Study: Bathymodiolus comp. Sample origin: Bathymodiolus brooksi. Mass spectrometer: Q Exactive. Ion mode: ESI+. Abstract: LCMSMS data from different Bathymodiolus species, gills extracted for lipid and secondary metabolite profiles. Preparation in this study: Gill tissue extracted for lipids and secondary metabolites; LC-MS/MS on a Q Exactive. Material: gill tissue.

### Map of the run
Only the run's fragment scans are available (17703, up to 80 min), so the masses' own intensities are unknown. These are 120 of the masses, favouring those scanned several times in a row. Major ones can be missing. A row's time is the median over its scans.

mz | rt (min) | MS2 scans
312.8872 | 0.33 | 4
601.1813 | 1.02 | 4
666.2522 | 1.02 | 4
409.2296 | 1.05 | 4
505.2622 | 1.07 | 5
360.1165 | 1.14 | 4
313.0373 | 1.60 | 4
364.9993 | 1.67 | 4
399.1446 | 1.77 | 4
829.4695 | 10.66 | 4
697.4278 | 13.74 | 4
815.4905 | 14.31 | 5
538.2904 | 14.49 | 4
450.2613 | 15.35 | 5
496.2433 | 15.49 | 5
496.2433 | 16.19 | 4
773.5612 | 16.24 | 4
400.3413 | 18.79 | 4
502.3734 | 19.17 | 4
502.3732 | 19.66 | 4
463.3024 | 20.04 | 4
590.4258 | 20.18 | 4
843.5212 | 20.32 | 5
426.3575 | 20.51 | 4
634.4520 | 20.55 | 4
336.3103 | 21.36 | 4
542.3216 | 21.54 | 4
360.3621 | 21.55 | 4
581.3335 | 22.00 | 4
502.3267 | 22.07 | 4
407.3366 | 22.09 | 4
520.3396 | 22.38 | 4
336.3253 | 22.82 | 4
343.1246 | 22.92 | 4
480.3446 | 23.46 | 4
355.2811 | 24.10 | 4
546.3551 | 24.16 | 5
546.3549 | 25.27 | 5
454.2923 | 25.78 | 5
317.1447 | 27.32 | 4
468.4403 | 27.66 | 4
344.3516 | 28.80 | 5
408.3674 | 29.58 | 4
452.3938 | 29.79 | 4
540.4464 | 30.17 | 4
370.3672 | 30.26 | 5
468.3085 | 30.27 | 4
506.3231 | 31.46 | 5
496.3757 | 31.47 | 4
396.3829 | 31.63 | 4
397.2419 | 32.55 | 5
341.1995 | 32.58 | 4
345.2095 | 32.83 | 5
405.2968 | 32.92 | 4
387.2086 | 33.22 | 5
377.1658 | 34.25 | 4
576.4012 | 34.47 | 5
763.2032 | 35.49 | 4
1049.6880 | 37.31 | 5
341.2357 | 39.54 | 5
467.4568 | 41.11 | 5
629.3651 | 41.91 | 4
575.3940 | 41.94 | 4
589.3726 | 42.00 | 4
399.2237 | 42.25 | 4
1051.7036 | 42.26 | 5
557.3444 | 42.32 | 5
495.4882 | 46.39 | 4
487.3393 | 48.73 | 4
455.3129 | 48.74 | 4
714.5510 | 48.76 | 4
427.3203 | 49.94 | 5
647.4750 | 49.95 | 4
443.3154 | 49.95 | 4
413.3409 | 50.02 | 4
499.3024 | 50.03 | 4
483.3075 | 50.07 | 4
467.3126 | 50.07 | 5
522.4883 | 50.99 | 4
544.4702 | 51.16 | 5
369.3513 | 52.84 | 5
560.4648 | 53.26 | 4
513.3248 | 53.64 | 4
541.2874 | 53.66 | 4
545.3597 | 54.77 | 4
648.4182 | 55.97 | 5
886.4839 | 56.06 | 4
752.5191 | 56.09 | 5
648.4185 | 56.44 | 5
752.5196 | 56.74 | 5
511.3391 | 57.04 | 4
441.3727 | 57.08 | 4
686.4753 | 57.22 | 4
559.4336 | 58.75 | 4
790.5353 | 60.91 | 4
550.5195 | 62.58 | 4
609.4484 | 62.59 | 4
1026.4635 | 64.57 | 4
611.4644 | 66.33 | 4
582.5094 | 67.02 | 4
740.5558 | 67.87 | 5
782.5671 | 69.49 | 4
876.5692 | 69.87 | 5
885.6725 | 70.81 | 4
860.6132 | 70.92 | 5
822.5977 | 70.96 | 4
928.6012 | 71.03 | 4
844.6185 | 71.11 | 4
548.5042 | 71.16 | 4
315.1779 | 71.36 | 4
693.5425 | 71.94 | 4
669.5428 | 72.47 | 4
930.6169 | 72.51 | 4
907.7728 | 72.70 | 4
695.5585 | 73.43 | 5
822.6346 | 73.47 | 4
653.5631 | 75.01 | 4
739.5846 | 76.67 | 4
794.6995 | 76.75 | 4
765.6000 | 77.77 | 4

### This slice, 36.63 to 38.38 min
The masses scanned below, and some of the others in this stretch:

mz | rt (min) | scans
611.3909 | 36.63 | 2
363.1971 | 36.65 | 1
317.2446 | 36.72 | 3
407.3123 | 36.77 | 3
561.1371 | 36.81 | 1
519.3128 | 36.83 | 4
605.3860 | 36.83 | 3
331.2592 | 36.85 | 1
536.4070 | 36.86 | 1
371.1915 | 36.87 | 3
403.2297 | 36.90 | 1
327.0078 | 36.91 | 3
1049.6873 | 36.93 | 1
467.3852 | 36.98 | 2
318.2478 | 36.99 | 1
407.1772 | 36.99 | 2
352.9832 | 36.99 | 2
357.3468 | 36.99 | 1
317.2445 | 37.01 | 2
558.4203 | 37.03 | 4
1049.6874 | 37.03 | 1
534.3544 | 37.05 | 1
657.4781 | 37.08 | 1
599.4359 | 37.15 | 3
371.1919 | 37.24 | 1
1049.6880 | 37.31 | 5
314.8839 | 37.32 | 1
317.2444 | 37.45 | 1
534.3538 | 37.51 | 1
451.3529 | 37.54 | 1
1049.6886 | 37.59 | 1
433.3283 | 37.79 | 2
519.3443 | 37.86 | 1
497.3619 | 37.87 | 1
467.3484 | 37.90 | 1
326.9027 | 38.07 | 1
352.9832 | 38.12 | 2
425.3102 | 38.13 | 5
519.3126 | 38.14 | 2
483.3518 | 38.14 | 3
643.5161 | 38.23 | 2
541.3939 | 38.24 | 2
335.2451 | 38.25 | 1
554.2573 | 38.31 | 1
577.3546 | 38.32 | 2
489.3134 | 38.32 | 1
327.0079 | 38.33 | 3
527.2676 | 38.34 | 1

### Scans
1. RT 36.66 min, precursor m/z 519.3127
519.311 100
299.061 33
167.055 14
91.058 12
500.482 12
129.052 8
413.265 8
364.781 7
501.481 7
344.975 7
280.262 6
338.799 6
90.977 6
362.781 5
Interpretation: Likely siloxane background ion. A better scan would help confirm this. Estimated probability 0.92.

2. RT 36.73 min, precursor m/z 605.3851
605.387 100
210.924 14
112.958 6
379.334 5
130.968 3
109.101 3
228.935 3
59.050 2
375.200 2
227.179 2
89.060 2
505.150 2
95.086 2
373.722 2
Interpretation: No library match. No confident formula. Low-mass fragments fit 109.101 C8H13+, 95.086 C7H11+, 89.060 C4H9O2+, 59.050 C3H7O+.

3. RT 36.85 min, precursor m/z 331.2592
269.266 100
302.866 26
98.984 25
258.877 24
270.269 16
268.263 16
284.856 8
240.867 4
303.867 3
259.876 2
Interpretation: Tentative composition C20H36NaO2+. Another ion of the same compound would help confirm this. Some main peaks are unassigned, so the spectrum may be mixed.

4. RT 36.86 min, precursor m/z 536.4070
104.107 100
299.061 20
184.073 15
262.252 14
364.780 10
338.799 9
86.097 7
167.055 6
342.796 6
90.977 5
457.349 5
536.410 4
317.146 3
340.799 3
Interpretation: Tentatively the lipid LPC O-20:1 (C28H58NO6P, [M+H]+). This spectrum alone may not be enough to confirm it. Estimated probability 0.58.
Assigned peaks: 86.097 C5H12N+; 104.107 C5H14NO+; 184.073 C5H15NO4P+; 536.410 C28H59NO6P+ precursor

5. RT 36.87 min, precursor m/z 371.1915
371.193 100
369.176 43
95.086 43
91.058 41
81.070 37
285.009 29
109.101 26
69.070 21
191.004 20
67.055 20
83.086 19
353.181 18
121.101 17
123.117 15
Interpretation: Tentative composition C15H31O10+. Possibly formed in the source. Estimated probability 0.84.
Assigned peaks: 67.055 C5H7+; 69.070 C5H9+; 81.070 C6H9+; 83.086 C6H11+; 95.086 C7H11+; 109.101 C8H13+; 121.101 C9H13+; 123.117 C9H15+; 353.181 C15H29O9+ loss of H2O; 371.193 C15H31O10+ precursor

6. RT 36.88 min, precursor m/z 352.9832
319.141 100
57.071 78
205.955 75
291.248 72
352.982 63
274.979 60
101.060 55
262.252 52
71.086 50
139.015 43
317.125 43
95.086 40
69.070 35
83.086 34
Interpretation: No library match. No confident formula. Low-mass fragments fit 101.060 C5H9O2+, 95.086 C7H11+, 83.086 C6H11+, 71.086 C5H11+, 69.070 C5H9+, 57.071 C4H9+.

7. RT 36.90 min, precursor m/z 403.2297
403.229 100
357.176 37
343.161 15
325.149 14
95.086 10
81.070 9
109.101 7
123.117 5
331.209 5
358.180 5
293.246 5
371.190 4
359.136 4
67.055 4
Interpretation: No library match. No confident formula. Low-mass fragments fit 123.117 C9H15+, 109.101 C8H13+, 95.086 C7H11+, 81.070 C6H9+, 67.055 C5H7+.

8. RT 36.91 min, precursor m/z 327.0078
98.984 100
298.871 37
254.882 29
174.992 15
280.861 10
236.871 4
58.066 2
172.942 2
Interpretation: Tentative composition C9H19Cl3O4P+. Estimated probability 0.66. Class: Organic phosphoric acids and derivatives.
Candidates for C9H18Cl3O4P [M+H]+, with the chance of each: Tris(1-chloro-2-propyl)phosphate, CC(CCl)OP(=O)(OC(C)CCl)OC(C)CCl: 0.22; other: 0.78

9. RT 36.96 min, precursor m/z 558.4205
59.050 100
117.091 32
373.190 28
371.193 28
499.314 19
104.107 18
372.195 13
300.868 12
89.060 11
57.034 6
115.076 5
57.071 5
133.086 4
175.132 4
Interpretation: Likely PPG (9), CC(O)COC(C)COC(C)COC(C)COC(C)COC(C)COC(C)COC(C)COC(C)CO (C27H56O10, [M+NH4]+). Estimated probability 0.84. Class: Organooxygen compounds.
Candidates for C27H56O10 [M+NH4]+, with the chance of each: PPG (9), CC(O)COC(C)COC(C)COC(C)COC(C)COC(C)COC(C)COC(C)COC(C)CO: 0.84; other: 0.16
Assigned peaks: 57.034 C3H5O+; 57.071 C4H9+; 59.050 C3H7O+; 89.060 C4H9O2+ from *COC(C)CO; 115.076 C6H11O2+; 117.091 C6H13O2+

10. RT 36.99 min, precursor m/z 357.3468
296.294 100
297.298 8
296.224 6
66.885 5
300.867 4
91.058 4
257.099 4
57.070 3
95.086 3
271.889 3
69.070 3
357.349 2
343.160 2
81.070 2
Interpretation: Tentative composition C21H45N2O2+.

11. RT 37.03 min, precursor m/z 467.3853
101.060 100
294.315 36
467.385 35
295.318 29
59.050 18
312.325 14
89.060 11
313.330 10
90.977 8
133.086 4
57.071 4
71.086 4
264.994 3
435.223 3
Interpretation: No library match. No confident formula. Low-mass fragments fit 101.060 C5H9O2+, 89.060 C4H9O2+, 59.050 C3H7O+.

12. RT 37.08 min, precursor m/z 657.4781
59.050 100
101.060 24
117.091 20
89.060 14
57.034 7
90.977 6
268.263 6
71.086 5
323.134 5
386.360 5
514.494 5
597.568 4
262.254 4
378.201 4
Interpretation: Likely PPG (11), CC(O)COC(C)COC(C)COC(C)COC(C)COC(C)COC(C)COC(C)COC(C)COC(C)COC(C)CO (C33H68O12, [M+H]+). Estimated probability 0.88. Class: Organooxygen compounds.
Candidates for C33H68O12 [M+H]+, with the chance of each: PPG (11), CC(O)COC(C)COC(C)COC(C)COC(C)COC(C)COC(C)COC(C)COC(C)COC(C)COC(C)CO: 0.88; other: 0.12
Assigned peaks: 57.034 C3H5O+; 59.050 C3H7O+; 71.086 C5H11+; 89.060 C4H9O2+ from *COC(C)CO; 101.060 C5H9O2+; 117.091 C6H13O2+; 323.134 C13H23O9+

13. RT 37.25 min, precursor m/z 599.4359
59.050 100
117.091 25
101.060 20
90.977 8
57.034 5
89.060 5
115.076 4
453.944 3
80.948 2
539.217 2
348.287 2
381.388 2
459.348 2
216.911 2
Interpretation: Tentatively CC(O)COC(C)COC(C)COC(C)COC(C)COCC(C)OCC(C)OCC(C)OCC(C)OCC(C)O or a related isomer (C30H62O11, [M+H]+). Estimated probability 0.52. Class: Organooxygen compounds.
Assigned peaks: 57.034 C3H5O+; 59.050 C3H7O+; 89.060 C4H9O2+; 101.060 C5H9O2+; 117.091 C6H13O2+

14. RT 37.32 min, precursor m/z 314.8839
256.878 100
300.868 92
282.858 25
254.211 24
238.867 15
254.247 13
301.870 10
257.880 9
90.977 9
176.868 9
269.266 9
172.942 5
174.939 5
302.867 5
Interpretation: Likely inorganic or metal-containing ion. Estimated probability 0.80.

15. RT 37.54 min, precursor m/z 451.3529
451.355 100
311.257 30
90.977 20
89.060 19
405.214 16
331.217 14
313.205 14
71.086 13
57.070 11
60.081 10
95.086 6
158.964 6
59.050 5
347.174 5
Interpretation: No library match. No confident formula. Low-mass fragments fit 95.086 C7H11+, 89.060 C4H9O2+, 71.086 C5H11+, 60.081 C3H10N+, 57.070 C4H9+.

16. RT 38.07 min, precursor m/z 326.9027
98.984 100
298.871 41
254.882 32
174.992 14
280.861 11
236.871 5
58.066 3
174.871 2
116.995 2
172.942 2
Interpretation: Likely inorganic or metal-containing ion. Estimated probability 0.80.

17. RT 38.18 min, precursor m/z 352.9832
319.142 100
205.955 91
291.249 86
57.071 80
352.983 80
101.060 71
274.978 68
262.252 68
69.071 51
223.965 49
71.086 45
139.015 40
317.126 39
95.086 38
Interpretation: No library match. No confident formula. Low-mass fragments fit 101.060 C5H9O2+, 95.086 C7H11+, 71.086 C5H11+, 69.071 C5H9+.

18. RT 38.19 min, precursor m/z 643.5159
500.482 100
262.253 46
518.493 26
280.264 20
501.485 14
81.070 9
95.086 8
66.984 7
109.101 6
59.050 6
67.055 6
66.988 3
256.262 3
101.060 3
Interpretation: The ion is C36H72N2O5P+.

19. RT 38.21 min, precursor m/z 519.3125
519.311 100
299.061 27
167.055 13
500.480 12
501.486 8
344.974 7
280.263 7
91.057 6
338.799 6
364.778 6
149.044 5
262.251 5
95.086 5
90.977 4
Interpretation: Likely siloxane background ion. A better scan would help confirm this. Estimated probability 0.93.

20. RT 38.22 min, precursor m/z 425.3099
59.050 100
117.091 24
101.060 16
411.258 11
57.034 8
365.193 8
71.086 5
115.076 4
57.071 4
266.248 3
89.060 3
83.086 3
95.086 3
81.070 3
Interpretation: Likely PPG (7), CC(O)COC(C)COC(C)COC(C)COC(C)COC(C)COC(C)CO or a close isomer (C21H44O8, [M+H]+). Estimated probability 0.84. Class: Organooxygen compounds.
Candidates for C21H44O8 [M+H]+, with the chance of each: PPG (7), CC(O)COC(C)COC(C)COC(C)COC(C)COC(C)COC(C)CO: 0.33; CC(O)COCC(C)OCC(C)OCC(C)OCC(C)OCC(C)OCC(C)O: 0.06; other: 0.61
Assigned peaks: 57.034 C3H5O+; 59.050 C3H7O+; 71.086 C5H11+; 101.060 C5H9O2+; 117.091 C6H13O2+

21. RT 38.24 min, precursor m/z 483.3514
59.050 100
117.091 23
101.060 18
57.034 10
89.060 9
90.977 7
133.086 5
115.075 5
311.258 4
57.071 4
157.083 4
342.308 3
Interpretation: Likely PPG (8), CC(O)COC(C)COC(C)COC(C)COC(C)COC(C)COC(C)COC(C)CO or a close isomer (C24H50O9, [M+H]+). Estimated probability 0.81. Class: Organooxygen compounds.
Candidates for C24H50O9 [M+H]+, with the chance of each: PPG (8), CC(O)COC(C)COC(C)COC(C)COC(C)COC(C)COC(C)COC(C)CO: 0.23; CC(O)COC(C)COC(C)COC(C)COCC(C)OCC(C)OCC(C)OCC(C)O: 0.13; other: 0.64
Assigned peaks: 57.034 C3H5O+; 57.071 C4H9+; 59.050 C3H7O+; 89.060 C4H9O2+; 101.060 C5H9O2+; 115.075 C6H11O2+; 117.091 C6H13O2+; 133.086 C6H13O3+

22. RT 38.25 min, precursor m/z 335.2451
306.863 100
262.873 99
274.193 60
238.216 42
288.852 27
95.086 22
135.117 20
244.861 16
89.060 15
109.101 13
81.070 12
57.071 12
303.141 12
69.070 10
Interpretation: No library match. No confident formula. Low-mass fragments fit 135.117 C10H15+, 109.101 C8H13+, 95.086 C7H11+, 89.060 C4H9O2+, 81.070 C6H9+, 69.070 C5H9+, 57.071 C4H9+.

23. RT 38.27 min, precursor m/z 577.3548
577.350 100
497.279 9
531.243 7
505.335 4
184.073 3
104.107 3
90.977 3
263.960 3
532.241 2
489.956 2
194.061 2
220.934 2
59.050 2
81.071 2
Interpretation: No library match. No confident formula. Low-mass fragments fit 104.107 C5H14NO+, 81.071 C6H9+.

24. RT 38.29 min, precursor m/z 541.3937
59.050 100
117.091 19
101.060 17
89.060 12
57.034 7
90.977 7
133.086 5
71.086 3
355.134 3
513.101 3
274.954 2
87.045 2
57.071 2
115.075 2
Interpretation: [M+H]+ of C27H56O10; best candidate, uncertain: PPG (9), CC(O)COC(C)COC(C)COC(C)COC(C)COC(C)COC(C)COC(C)COC(C)CO. Estimated probability 0.63. Class: Organooxygen compounds.
Candidates for C27H56O10 [M+H]+, with the chance of each: PPG (9), CC(O)COC(C)COC(C)COC(C)COC(C)COC(C)COC(C)COC(C)COC(C)CO: 0.63; other: 0.37
Assigned peaks: 57.034 C3H5O+; 59.050 C3H7O+; 89.060 C4H9O2+; 101.060 C5H9O2+; 117.091 C6H13O2+; 133.086 C6H13O3+

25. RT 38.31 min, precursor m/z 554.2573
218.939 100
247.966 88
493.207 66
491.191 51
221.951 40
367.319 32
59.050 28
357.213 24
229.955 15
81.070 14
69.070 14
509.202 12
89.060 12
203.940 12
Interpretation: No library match. No confident formula. Mass differences fit C2H7N to 509.202. Low-mass fragments fit 89.060 C4H9O2+, 81.070 C6H9+, 69.070 C5H9+, 59.050 C3H7O+.

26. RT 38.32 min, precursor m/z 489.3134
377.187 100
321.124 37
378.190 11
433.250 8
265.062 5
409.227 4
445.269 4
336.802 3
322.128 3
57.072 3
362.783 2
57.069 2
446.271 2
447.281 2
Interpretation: Ion C29H46O4P+, likely [M+H]+ of C29H45O4P; structure open.

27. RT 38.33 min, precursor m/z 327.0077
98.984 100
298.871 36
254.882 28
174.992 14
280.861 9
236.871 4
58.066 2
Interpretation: Tentative composition C9H19Cl3O4P+. Estimated probability 0.66. Class: Organic phosphoric acids and derivatives.
Candidates for C9H18Cl3O4P [M+H]+, with the chance of each: Tris(1-chloro-2-propyl)phosphate, CC(CCl)OP(=O)(OC(C)CCl)OC(C)CCl: 0.22; other: 0.78

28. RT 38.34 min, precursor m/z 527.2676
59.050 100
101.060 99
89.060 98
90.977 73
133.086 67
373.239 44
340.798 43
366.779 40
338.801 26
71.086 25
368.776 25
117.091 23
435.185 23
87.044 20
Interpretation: Comes out with scan 26, and together they fit one molecule, C29H45O4P, as [M+H]+ there and [M+K]+ here. So this ion is probably C29H45KO4P+.

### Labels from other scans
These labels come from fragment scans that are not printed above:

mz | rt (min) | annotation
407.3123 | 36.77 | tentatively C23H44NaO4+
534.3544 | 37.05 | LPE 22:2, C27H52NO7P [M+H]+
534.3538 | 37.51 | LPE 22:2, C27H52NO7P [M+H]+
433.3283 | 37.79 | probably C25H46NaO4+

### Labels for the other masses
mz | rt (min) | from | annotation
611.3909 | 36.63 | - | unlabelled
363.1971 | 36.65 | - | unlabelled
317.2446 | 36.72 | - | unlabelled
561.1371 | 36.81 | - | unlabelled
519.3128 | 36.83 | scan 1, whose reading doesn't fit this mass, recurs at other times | unlabelled (perhaps background, or a peak's tail)
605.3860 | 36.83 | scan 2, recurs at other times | unlabelled (perhaps background, or a peak's tail)
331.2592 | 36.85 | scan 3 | tentatively C20H36NaO2+ (the spectrum may be mixed)
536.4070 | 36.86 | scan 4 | tentatively LPC O-20:1, C28H58NO6P [M+H]+
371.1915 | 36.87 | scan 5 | tentatively C15H31O10+
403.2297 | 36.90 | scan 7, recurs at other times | unlabelled (perhaps background, or a peak's tail)
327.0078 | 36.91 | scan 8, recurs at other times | tentatively C9H19Cl3O4P+ (perhaps background, or a peak's tail)
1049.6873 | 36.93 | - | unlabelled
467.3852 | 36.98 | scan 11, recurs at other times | unlabelled (perhaps background, or a peak's tail)
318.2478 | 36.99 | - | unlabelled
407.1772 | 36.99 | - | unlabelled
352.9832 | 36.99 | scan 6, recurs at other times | unlabelled (perhaps background, or a peak's tail)
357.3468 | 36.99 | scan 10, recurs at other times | tentatively C21H45N2O2+ (perhaps background, or a peak's tail)
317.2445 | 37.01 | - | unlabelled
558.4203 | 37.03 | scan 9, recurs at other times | likely PPG (9), C27H56O10 [M+NH4]+, usually a lab contaminant (perhaps background, or a peak's tail)
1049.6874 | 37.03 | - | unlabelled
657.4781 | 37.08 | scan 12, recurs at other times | likely PPG (11), C33H68O12 [M+H]+, usually a lab contaminant (perhaps background, or a peak's tail)
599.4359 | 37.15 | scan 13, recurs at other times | tentatively CC(O)COC(C)COC(C)COC(C)COC(C)COCC(C)OCC(C)OCC(C)OCC(C)OCC(C)O or an isomer, C30H62O11 [M+H]+, usually a lab contaminant (perhaps background, or a peak's tail)
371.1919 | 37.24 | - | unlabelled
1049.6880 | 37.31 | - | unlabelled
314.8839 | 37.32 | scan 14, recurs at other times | probably an inorganic or metal-containing ion (perhaps background, or a peak's tail)
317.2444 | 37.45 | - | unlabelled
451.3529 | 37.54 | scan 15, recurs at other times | unlabelled (perhaps background, or a peak's tail)
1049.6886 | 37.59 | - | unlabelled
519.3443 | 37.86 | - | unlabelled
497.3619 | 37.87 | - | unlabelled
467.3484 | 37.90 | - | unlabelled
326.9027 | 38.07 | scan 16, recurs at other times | probably an inorganic or metal-containing ion (perhaps background, or a peak's tail)
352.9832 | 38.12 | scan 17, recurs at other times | unlabelled (perhaps background, or a peak's tail)
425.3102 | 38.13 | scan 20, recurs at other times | likely PPG (7) or an isomer, C21H44O8 [M+H]+, usually a lab contaminant (perhaps background, or a peak's tail)
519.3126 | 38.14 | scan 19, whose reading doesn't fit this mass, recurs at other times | unlabelled (perhaps background, or a peak's tail)
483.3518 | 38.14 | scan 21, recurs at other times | likely PPG (8) or an isomer, C24H50O9 [M+H]+, usually a lab contaminant (perhaps background, or a peak's tail)
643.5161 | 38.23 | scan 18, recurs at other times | probably C36H72N2O5P+ (perhaps background, or a peak's tail)
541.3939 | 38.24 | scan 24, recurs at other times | tentatively PPG (9), C27H56O10 [M+H]+, usually a lab contaminant (perhaps background, or a peak's tail)
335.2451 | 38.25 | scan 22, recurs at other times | unlabelled (perhaps background, or a peak's tail)
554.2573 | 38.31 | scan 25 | unlabelled
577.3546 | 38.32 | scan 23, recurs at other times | unlabelled (perhaps background, or a peak's tail)
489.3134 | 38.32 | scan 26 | probably C29H45O4P [M+H]+
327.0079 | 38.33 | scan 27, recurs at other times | tentatively C9H19Cl3O4P+ (perhaps background, or a peak's tail)
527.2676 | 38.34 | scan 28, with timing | probably [M+K]+ of the molecule that gives 489.3134 (C29H45O4P)

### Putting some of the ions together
- At 38.32 min, 2 masses probably come from one molecule, C29H45O4P: 489.3134 [M+H]+ and 527.2676 [M+K]+.